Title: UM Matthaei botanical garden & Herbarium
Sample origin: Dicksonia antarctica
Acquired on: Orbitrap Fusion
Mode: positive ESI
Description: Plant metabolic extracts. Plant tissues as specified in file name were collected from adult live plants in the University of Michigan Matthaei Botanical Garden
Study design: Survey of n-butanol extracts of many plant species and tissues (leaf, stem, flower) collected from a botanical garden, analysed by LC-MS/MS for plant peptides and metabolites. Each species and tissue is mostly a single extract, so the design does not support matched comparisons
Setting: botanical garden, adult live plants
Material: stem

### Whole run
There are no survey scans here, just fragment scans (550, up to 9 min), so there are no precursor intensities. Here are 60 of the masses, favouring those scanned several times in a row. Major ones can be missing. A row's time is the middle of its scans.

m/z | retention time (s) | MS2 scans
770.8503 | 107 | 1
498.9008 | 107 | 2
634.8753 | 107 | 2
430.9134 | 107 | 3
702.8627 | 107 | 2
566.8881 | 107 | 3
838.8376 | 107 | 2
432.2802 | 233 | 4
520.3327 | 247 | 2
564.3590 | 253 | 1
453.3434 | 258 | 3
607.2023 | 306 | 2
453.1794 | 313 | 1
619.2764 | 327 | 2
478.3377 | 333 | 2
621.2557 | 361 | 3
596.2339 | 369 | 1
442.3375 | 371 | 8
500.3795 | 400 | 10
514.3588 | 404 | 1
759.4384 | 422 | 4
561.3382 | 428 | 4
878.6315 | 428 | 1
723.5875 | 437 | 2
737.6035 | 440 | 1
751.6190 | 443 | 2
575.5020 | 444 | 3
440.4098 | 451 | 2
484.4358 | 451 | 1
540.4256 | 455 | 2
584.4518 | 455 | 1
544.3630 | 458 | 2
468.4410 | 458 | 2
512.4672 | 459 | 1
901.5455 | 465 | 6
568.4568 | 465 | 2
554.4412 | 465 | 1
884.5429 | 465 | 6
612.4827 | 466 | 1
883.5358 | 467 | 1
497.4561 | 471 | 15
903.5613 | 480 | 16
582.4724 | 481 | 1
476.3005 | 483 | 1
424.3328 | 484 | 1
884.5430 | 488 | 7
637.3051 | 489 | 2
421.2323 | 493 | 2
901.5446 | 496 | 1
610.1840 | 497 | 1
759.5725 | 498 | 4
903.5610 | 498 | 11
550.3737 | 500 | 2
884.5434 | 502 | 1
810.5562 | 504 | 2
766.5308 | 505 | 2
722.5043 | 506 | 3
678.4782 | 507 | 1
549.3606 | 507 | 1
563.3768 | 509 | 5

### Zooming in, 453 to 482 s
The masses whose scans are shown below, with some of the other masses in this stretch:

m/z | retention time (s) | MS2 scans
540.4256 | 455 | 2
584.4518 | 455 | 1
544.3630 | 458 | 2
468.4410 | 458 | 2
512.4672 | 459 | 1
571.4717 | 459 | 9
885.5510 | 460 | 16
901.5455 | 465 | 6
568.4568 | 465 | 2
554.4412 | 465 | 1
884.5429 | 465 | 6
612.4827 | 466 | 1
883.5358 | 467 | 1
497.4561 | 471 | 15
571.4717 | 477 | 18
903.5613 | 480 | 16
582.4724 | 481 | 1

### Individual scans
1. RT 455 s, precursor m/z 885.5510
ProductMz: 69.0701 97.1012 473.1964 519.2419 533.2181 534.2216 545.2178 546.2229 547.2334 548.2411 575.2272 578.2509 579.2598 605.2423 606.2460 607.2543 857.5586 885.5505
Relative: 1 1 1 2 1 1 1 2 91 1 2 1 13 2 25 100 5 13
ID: [M+H]+ of C55H72N4O6; a weak lead is Pheophytin-b, C=Cc1c(C)c2cc3nc(c4c5[nH]c(cc6nc(cc1[nH]2)C(C=O)=C6CC)c(C)c5C(=O)C4C(=O)OC)C(CCC(=O)OCC=C(C)CCCC(C)CCCC(C)CCCC(C)C)C3C or something close to it. Class: Tetrapyrroles and derivatives.
Peaks: 547.2334: C33H31N4O4+; 579.2598: C34H35N4O5+; 606.2460: C35H34N4O6+•; 607.2543: C35H35N4O6+; 857.5586: C54H73N4O5+ loss of CO; 885.5505: precursor

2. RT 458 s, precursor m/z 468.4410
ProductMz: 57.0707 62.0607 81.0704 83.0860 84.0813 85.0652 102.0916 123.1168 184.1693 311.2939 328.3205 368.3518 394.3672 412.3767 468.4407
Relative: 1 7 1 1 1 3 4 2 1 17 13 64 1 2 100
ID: [M+H]+ of C29H57NO3; probably CCCCCCCCCCCCCCCCCC(=O)OCCN1C(C)(C)CC(O)CC1(C)C or a near isomer. Class: Fatty Acyls.
Peaks: 62.0607: C2H8NO+; 85.0652: C5H9O+; 102.0916: C5H12NO+; 311.2939: C20H39O2+ loss of C9H19NO; 328.3205: C20H42NO2+ loss of C9H16O; 368.3518: C23H46NO2+ loss of C6H12O; 468.4407: precursor

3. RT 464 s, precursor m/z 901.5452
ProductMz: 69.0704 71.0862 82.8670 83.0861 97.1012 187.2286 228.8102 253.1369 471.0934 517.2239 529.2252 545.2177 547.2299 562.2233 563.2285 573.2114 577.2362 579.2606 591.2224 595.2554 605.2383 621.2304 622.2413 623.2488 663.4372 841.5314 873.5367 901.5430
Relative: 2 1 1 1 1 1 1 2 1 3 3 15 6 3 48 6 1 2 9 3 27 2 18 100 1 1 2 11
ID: [M+H]+ of C55H72N4O7; a weak lead is C=CC1=C(C)C2=NC1=CC1=NC(=C(CC)C1=CO)C=c1[nH]c3c(c1C)C(=O)C(O)(C(=O)OC)C=3C1=NC(=C2)C(C)C1CCC(=O)OCC=C(C)CCCC(C)CCCC(C)CCCC(C)C or something close to it.
Peaks: 545.2177: C33H29N4O4+; 563.2285: C33H31N4O5+; 573.2114: C34H29N4O5+; 591.2224: C34H31N4O6+; 605.2383: C35H33N4O6+; 622.2413: C35H34N4O7+•; 623.2488: C35H35N4O7+; 901.5430: precursor

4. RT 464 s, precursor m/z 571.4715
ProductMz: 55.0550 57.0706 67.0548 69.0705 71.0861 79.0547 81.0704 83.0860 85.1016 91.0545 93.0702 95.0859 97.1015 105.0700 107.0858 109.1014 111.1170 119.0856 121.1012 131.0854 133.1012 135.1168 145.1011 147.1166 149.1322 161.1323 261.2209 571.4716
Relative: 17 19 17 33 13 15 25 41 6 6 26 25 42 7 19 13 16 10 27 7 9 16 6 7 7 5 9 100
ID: Ion formula probably C37H63O4+.
Peaks: 55.0550: C4H7+; 57.0706: C4H9+; 67.0548: C5H7+; 69.0705: C5H9+; 71.0861: C5H11+; 79.0547: C6H7+; 81.0704: C6H9+; 83.0860: C6H11+; 85.1016: C6H13+; 91.0545: C7H7+; 93.0702: C7H9+; 95.0859: C7H11+; 97.1015: C7H13+; 105.0700: C8H9+; 107.0858: C8H11+; 109.1014: C8H13+; 111.1170: C8H15+; 119.0856: C9H11+; 121.1012: C9H13+; 131.0854: C10H11+; 133.1012: C10H13+; 135.1168: C10H15+; 145.1011: C11H13+; 147.1166: C11H15+; 149.1322: C11H17+; 161.1323: C12H17+; 261.2209: C18H29O+; 571.4716: precursor

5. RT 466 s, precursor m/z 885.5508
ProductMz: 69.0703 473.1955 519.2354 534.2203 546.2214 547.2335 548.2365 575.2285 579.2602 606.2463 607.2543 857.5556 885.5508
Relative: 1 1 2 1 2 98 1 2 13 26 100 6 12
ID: [M+H]+ of C55H72N4O6; a weak lead is Pheophytin-b, C=Cc1c(C)c2cc3nc(c4c5[nH]c(cc6nc(cc1[nH]2)C(C=O)=C6CC)c(C)c5C(=O)C4C(=O)OC)C(CCC(=O)OCC=C(C)CCCC(C)CCCC(C)CCCC(C)C)C3C or something close to it. Class: Tetrapyrroles and derivatives.
Peaks: 547.2335: C33H31N4O4+; 579.2602: C34H35N4O5+; 606.2463: C35H34N4O6+•; 607.2543: C35H35N4O6+; 857.5556: C54H73N4O5+ loss of CO; 885.5508: precursor

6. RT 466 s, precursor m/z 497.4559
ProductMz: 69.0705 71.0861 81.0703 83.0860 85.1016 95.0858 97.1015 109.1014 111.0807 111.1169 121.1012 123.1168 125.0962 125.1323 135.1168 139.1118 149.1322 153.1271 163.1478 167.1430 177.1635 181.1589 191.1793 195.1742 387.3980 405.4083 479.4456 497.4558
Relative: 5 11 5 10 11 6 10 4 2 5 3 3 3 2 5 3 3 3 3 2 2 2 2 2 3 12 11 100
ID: Tentatively the lipid MG 28:0;O (C31H62O5, [M+H-H2O]+).
Peaks: 69.0705: C5H9+; 71.0861: C5H11+; 81.0703: C6H9+; 83.0860: C6H11+; 85.1016: C6H13+; 95.0858: C7H11+; 97.1015: C7H13+; 109.1014: C8H13+; 111.0807: C7H11O+; 111.1169: C8H15+; 121.1012: C9H13+; 123.1168: C9H15+; 125.0962: C8H13O+; 125.1323: C9H17+; 135.1168: C10H15+; 139.1118: C9H15O+; 149.1322: C11H17+; 153.1271: C10H17O+; 163.1478: C12H19+; 167.1430: C11H19O+; 177.1635: C13H21+; 181.1589: C12H21O+; 191.1793: C14H23+; 195.1742: C13H23O+; 387.3980: C28H51+; 405.4083: C28H53O+ loss of C3H8O3; 479.4456: C31H59O3+ loss of H2O; 497.4558: precursor

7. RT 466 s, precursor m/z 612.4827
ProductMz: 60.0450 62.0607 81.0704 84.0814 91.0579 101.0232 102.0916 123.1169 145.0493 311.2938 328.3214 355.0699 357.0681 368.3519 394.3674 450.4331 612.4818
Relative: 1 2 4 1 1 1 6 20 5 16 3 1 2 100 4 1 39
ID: Ion formula probably C35H66NO7+.
Peaks: 102.0916: C5H12NO+; 123.1169: C9H15+; 145.0493: C6H9O4+; 311.2938: C20H39O2+; 368.3519: C23H46NO2+; 612.4818: precursor
Chance of each structure for C35H65NO7 [M+H]+: CCCCCCCCCCCCCCCCCC(=O)OCCN1C(C)(C)CC(OC(=O)CCC(=O)OCCO)CC1(C)C (in silico), p=0.20; something else, p=0.80

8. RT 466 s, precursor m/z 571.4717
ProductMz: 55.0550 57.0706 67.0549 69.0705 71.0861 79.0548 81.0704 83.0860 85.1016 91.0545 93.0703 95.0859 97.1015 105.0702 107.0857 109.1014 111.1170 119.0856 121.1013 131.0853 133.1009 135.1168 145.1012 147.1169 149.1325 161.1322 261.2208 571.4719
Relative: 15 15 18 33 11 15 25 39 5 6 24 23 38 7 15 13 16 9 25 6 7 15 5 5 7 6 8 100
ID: Ion formula probably C37H63O4+.
Peaks: 55.0550: C4H7+; 57.0706: C4H9+; 67.0549: C5H7+; 69.0705: C5H9+; 71.0861: C5H11+; 79.0548: C6H7+; 81.0704: C6H9+; 83.0860: C6H11+; 85.1016: C6H13+; 91.0545: C7H7+; 93.0703: C7H9+; 95.0859: C7H11+; 97.1015: C7H13+; 105.0702: C8H9+; 107.0857: C8H11+; 109.1014: C8H13+; 111.1170: C8H15+; 119.0856: C9H11+; 121.1013: C9H13+; 131.0853: C10H11+; 133.1009: C10H13+; 135.1168: C10H15+; 145.1012: C11H13+; 147.1169: C11H15+; 149.1325: C11H17+; 161.1322: C12H17+; 261.2208: C18H29O+; 571.4719: precursor

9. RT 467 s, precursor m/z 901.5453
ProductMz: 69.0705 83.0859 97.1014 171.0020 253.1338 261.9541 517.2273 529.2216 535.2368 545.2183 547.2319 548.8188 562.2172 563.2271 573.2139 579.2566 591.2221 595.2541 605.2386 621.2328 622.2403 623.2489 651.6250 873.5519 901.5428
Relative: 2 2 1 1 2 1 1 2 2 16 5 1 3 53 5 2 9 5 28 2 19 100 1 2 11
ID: [M+H]+ of C55H72N4O7; a weak lead is C=CC1=C(C)C2=NC1=CC1=NC(=C(CC)C1=CO)C=c1[nH]c3c(c1C)C(=O)C(O)(C(=O)OC)C=3C1=NC(=C2)C(C)C1CCC(=O)OCC=C(C)CCCC(C)CCCC(C)CCCC(C)C or something close to it.
Peaks: 545.2183: C33H29N4O4+; 563.2271: C33H31N4O5+; 573.2139: C34H29N4O5+; 591.2221: C34H31N4O6+; 595.2541: C34H35N4O6+; 605.2386: C35H33N4O6+; 622.2403: C35H34N4O7+•; 623.2489: C35H35N4O7+; 901.5428: precursor

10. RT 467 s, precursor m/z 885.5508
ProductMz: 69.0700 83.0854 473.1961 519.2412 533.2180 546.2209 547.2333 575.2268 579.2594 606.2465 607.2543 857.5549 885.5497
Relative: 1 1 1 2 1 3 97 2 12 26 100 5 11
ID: [M+H]+ of C55H72N4O6; a weak lead is Pheophytin-b, C=Cc1c(C)c2cc3nc(c4c5[nH]c(cc6nc(cc1[nH]2)C(C=O)=C6CC)c(C)c5C(=O)C4C(=O)OC)C(CCC(=O)OCC=C(C)CCCC(C)CCCC(C)CCCC(C)C)C3C or something close to it. Class: Tetrapyrroles and derivatives.
Peaks: 547.2333: C33H31N4O4+; 579.2594: C34H35N4O5+; 606.2465: C35H34N4O6+•; 607.2543: C35H35N4O6+; 857.5549: C54H73N4O5+ loss of CO; 885.5497: precursor

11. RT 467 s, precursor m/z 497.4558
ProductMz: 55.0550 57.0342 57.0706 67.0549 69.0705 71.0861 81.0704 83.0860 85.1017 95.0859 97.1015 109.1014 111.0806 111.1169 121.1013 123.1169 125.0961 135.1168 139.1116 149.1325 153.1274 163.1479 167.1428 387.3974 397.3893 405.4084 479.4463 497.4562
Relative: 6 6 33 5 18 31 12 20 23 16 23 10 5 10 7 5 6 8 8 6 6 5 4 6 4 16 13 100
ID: Composition C31H61O4+; not identified further.
Peaks: 55.0550: C4H7+; 57.0342: C3H5O+; 57.0706: C4H9+; 67.0549: C5H7+; 69.0705: C5H9+; 71.0861: C5H11+; 81.0704: C6H9+; 83.0860: C6H11+; 85.1017: C6H13+; 95.0859: C7H11+; 97.1015: C7H13+; 109.1014: C8H13+; 111.0806: C7H11O+; 111.1169: C8H15+; 121.1013: C9H13+; 123.1169: C9H15+; 125.0961: C8H13O+; 135.1168: C10H15+; 139.1116: C9H15O+; 149.1325: C11H17+; 153.1274: C10H17O+; 163.1479: C12H19+; 167.1428: C11H19O+; 387.3974: C28H51+; 405.4084: C28H53O+ loss of C3H8O3; 479.4463: C31H59O3+ loss of H2O; 497.4562: precursor

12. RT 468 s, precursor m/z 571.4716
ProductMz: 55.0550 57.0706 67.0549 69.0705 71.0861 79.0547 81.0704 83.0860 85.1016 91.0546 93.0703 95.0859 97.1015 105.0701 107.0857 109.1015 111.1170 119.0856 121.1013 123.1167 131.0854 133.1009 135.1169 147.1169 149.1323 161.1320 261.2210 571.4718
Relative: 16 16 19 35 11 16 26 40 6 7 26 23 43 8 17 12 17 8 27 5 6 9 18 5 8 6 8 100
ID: Ion formula probably C37H63O4+.
Peaks: 55.0550: C4H7+; 57.0706: C4H9+; 67.0549: C5H7+; 69.0705: C5H9+; 71.0861: C5H11+; 79.0547: C6H7+; 81.0704: C6H9+; 83.0860: C6H11+; 85.1016: C6H13+; 91.0546: C7H7+; 93.0703: C7H9+; 95.0859: C7H11+; 97.1015: C7H13+; 105.0701: C8H9+; 107.0857: C8H11+; 109.1015: C8H13+; 111.1170: C8H15+; 119.0856: C9H11+; 121.1013: C9H13+; 123.1167: C9H15+; 131.0854: C10H11+; 133.1009: C10H13+; 135.1169: C10H15+; 147.1169: C11H15+; 149.1323: C11H17+; 161.1320: C12H17+; 261.2210: C18H29O+; 571.4718: precursor

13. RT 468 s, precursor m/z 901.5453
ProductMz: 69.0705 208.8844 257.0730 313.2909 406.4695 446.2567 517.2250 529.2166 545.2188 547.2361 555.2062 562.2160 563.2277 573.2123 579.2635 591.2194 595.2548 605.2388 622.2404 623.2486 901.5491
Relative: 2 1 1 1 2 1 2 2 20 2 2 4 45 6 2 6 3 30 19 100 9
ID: [M+H]+ of C55H72N4O7; a weak lead is C=CC1=C(C)C2=NC1=CC1=NC(=C(CC)C1=CO)C=c1[nH]c3c(c1C)C(=O)C(O)(C(=O)OC)C=3C1=NC(=C2)C(C)C1CCC(=O)OCC=C(C)CCCC(C)CCCC(C)CCCC(C)C or something close to it.
Peaks: 545.2188: C33H29N4O4+; 563.2277: C33H31N4O5+; 573.2123: C34H29N4O5+; 605.2388: C35H33N4O6+; 622.2404: C35H34N4O7+•; 623.2486: C35H35N4O7+; 901.5491: precursor

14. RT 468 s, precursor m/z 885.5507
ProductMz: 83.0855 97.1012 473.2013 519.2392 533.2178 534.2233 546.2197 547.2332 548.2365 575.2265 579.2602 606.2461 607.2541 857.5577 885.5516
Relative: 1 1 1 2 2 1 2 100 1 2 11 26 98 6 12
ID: [M+H]+ of C55H72N4O6; a weak lead is Pheophytin-b, C=Cc1c(C)c2cc3nc(c4c5[nH]c(cc6nc(cc1[nH]2)C(C=O)=C6CC)c(C)c5C(=O)C4C(=O)OC)C(CCC(=O)OCC=C(C)CCCC(C)CCCC(C)CCCC(C)C)C3C or something close to it. Class: Tetrapyrroles and derivatives.
Peaks: 547.2332: C33H31N4O4+; 579.2602: C34H35N4O5+; 606.2461: C35H34N4O6+•; 607.2541: C35H35N4O6+; 857.5577: C54H73N4O5+ loss of CO; 885.5516: precursor

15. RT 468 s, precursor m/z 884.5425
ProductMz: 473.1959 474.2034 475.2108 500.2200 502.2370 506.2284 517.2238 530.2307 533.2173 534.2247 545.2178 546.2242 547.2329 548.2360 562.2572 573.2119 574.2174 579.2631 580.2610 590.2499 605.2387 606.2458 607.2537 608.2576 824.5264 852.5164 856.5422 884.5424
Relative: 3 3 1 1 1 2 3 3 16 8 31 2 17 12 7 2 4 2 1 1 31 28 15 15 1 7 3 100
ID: Likely formula C55H70N4O6 ([M+H]+, ion C55H71N4O6+). What was isolated is the M+1 isotope of that ion.

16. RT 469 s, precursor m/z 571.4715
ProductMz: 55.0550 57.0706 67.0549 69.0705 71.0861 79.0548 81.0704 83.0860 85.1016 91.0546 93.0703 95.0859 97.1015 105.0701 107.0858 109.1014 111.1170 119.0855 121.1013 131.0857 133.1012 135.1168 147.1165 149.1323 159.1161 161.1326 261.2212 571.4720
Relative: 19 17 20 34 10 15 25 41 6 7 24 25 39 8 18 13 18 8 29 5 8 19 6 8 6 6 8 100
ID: Ion formula probably C37H63O4+.
Peaks: 55.0550: C4H7+; 57.0706: C4H9+; 67.0549: C5H7+; 69.0705: C5H9+; 71.0861: C5H11+; 79.0548: C6H7+; 81.0704: C6H9+; 83.0860: C6H11+; 85.1016: C6H13+; 91.0546: C7H7+; 93.0703: C7H9+; 95.0859: C7H11+; 97.1015: C7H13+; 105.0701: C8H9+; 107.0858: C8H11+; 109.1014: C8H13+; 111.1170: C8H15+; 119.0855: C9H11+; 121.1013: C9H13+; 131.0857: C10H11+; 133.1012: C10H13+; 135.1168: C10H15+; 147.1165: C11H15+; 149.1323: C11H17+; 159.1161: C12H15+; 161.1326: C12H17+; 261.2212: C18H29O+; 571.4720: precursor

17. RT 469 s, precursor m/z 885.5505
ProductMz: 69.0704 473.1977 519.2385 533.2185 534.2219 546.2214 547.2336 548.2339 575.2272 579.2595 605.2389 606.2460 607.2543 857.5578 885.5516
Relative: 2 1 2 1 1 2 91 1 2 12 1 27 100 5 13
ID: [M+H]+ of C55H72N4O6; a weak lead is Pheophytin-b, C=Cc1c(C)c2cc3nc(c4c5[nH]c(cc6nc(cc1[nH]2)C(C=O)=C6CC)c(C)c5C(=O)C4C(=O)OC)C(CCC(=O)OCC=C(C)CCCC(C)CCCC(C)CCCC(C)C)C3C or something close to it. Class: Tetrapyrroles and derivatives.
Peaks: 547.2336: C33H31N4O4+; 579.2595: C34H35N4O5+; 606.2460: C35H34N4O6+•; 607.2543: C35H35N4O6+; 857.5578: C54H73N4O5+ loss of CO; 885.5516: precursor

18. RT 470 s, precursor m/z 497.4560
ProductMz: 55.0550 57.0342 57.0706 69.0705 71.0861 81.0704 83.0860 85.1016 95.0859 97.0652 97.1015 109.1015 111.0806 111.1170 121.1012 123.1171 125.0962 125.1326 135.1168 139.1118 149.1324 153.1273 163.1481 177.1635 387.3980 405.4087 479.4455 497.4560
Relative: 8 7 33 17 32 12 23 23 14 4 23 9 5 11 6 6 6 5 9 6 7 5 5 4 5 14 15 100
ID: Composition C31H61O4+; not identified further.
Peaks: 55.0550: C4H7+; 57.0342: C3H5O+; 57.0706: C4H9+; 69.0705: C5H9+; 71.0861: C5H11+; 81.0704: C6H9+; 83.0860: C6H11+; 85.1016: C6H13+; 95.0859: C7H11+; 97.0652: C6H9O+; 97.1015: C7H13+; 109.1015: C8H13+; 111.0806: C7H11O+; 111.1170: C8H15+; 121.1012: C9H13+; 123.1171: C9H15+; 125.0962: C8H13O+; 125.1326: C9H17+; 135.1168: C10H15+; 139.1118: C9H15O+; 149.1324: C11H17+; 153.1273: C10H17O+; 163.1481: C12H19+; 177.1635: C13H21+; 387.3980: C28H51+; 405.4087: C28H53O+ loss of C3H8O3; 479.4455: C31H59O3+ loss of H2O; 497.4560: precursor

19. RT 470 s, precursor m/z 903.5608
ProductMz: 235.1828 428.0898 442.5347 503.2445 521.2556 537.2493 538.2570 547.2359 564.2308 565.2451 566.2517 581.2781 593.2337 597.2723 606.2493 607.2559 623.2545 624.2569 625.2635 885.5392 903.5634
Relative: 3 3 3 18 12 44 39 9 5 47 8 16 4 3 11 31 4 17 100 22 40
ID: [M+H]+ of C55H74N4O7; a weak lead is C=Cc1c(C)c2cc3nc(c4c5nc(cc6[nH]c(cc1[nH]2)c(C)c6CC)C(C)=C5C(=O)OC4(O)C(=O)OC)C(CCC(=O)OCC=C(C)CCCC(C)CCCC(C)CCCC(C)C)C3C or something close to it. Class: Tetrapyrroles and derivatives.
Peaks: 537.2493: C32H33N4O4+; 547.2359: C33H31N4O4+; 565.2451: C33H33N4O5+; 566.2517: C35H36NO6+; 581.2781: C34H37N4O5+; 606.2493: C37H36NO7+; 607.2559: C35H35N4O6+; 624.2569: C35H36N4O7+•; 625.2635: C35H37N4O7+; 903.5634: precursor

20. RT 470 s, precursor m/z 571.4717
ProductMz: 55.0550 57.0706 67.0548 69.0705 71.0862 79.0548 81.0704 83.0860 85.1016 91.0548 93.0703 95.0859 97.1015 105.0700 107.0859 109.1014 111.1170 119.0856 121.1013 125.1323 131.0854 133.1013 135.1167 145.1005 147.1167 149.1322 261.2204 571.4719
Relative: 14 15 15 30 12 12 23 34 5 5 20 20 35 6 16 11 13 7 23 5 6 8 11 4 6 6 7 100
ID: Ion formula probably C37H63O4+.
Peaks: 55.0550: C4H7+; 57.0706: C4H9+; 67.0548: C5H7+; 69.0705: C5H9+; 71.0862: C5H11+; 79.0548: C6H7+; 81.0704: C6H9+; 83.0860: C6H11+; 85.1016: C6H13+; 91.0548: C7H7+; 93.0703: C7H9+; 95.0859: C7H11+; 97.1015: C7H13+; 105.0700: C8H9+; 107.0859: C8H11+; 109.1014: C8H13+; 111.1170: C8H15+; 119.0856: C9H11+; 121.1013: C9H13+; 125.1323: C9H17+; 131.0854: C10H11+; 133.1013: C10H13+; 135.1167: C10H15+; 145.1005: C11H13+; 147.1167: C11H15+; 149.1322: C11H17+; 261.2204: C18H29O+; 571.4719: precursor

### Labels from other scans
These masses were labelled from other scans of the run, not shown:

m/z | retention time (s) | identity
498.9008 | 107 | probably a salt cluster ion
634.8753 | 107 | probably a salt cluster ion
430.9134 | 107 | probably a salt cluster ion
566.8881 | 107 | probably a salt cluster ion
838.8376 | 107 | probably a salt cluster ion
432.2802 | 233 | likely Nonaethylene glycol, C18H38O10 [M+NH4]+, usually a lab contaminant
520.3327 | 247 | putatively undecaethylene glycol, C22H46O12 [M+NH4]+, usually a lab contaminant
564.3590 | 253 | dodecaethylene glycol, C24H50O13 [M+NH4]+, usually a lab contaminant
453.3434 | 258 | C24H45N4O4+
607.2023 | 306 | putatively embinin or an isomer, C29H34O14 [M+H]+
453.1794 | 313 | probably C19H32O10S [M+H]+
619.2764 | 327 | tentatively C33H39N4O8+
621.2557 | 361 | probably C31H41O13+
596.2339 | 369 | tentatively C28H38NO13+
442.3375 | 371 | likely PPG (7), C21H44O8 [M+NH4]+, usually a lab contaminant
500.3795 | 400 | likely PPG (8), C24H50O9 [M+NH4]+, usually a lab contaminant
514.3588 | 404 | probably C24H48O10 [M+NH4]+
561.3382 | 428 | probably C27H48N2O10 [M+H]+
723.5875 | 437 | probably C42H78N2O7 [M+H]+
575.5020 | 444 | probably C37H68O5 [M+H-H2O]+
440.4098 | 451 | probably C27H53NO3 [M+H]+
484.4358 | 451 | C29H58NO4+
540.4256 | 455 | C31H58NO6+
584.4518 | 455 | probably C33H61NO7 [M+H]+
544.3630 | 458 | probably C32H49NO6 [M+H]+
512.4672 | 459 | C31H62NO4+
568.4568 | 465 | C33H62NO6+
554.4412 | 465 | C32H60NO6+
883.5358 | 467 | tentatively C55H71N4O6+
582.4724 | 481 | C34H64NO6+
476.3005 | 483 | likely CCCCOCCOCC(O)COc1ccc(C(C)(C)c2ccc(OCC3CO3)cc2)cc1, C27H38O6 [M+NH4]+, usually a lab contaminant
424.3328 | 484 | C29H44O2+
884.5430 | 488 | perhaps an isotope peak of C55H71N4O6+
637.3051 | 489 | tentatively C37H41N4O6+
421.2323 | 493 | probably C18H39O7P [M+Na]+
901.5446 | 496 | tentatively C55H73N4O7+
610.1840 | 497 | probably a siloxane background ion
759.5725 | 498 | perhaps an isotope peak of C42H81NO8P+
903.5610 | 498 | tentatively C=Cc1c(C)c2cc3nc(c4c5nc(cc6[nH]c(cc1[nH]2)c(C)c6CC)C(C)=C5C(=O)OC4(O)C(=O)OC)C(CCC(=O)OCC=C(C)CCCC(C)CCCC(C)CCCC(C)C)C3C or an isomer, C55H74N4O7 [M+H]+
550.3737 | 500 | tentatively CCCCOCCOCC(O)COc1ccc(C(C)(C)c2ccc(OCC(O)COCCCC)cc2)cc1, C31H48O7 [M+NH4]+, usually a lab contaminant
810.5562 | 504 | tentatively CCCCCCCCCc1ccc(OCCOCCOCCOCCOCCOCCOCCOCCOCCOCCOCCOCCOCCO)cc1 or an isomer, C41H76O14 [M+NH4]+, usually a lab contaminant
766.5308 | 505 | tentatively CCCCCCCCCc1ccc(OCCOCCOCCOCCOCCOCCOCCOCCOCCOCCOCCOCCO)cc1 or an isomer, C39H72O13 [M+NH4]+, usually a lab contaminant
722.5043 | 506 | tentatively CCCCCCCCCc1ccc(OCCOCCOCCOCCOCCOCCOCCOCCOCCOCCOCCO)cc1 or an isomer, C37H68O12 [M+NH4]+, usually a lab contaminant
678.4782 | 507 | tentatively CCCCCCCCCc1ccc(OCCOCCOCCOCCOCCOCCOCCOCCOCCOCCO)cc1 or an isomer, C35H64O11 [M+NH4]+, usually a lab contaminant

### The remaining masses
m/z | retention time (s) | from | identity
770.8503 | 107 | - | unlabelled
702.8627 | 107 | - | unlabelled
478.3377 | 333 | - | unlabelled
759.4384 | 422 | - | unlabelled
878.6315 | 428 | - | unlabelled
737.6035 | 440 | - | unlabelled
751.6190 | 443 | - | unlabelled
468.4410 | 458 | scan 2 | likely CCCCCCCCCCCCCCCCCC(=O)OCCN1C(C)(C)CC(O)CC1(C)C or an isomer, C29H57NO3 [M+H]+, usually a lab contaminant
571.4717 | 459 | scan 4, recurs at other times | tentatively C37H63O4+ (perhaps background, or a peak's tail)
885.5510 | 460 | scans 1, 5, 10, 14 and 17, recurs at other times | tentatively Pheophytin-b or an isomer, C55H72N4O6 [M+H]+ (perhaps background, or a peak's tail)
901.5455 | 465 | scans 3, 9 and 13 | tentatively C=CC1=C(C)C2=NC1=CC1=NC(=C(CC)C1=CO)C=c1[nH]c3c(c1C)C(=O)C(O)(C(=O)OC)C=3C1=NC(=C2)C(C)C1CCC(=O)OCC=C(C)CCCC(C)CCCC(C)CCCC(C)C or an isomer, C55H72N4O7 [M+H]+
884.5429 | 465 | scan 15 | perhaps an isotope peak of C55H71N4O6+
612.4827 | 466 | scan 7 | tentatively C35H66NO7+
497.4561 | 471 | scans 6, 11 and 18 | tentatively MG 28:0;O, C31H62O5 [M+H-H2O]+
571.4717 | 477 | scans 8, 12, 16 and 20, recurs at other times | tentatively C37H63O4+ (perhaps background, or a peak's tail)
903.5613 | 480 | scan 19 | tentatively C=Cc1c(C)c2cc3nc(c4c5nc(cc6[nH]c(cc1[nH]2)c(C)c6CC)C(C)=C5C(=O)OC4(O)C(=O)OC)C(CCC(=O)OCC=C(C)CCCC(C)CCCC(C)CCCC(C)C)C3C or an isomer, C55H74N4O7 [M+H]+
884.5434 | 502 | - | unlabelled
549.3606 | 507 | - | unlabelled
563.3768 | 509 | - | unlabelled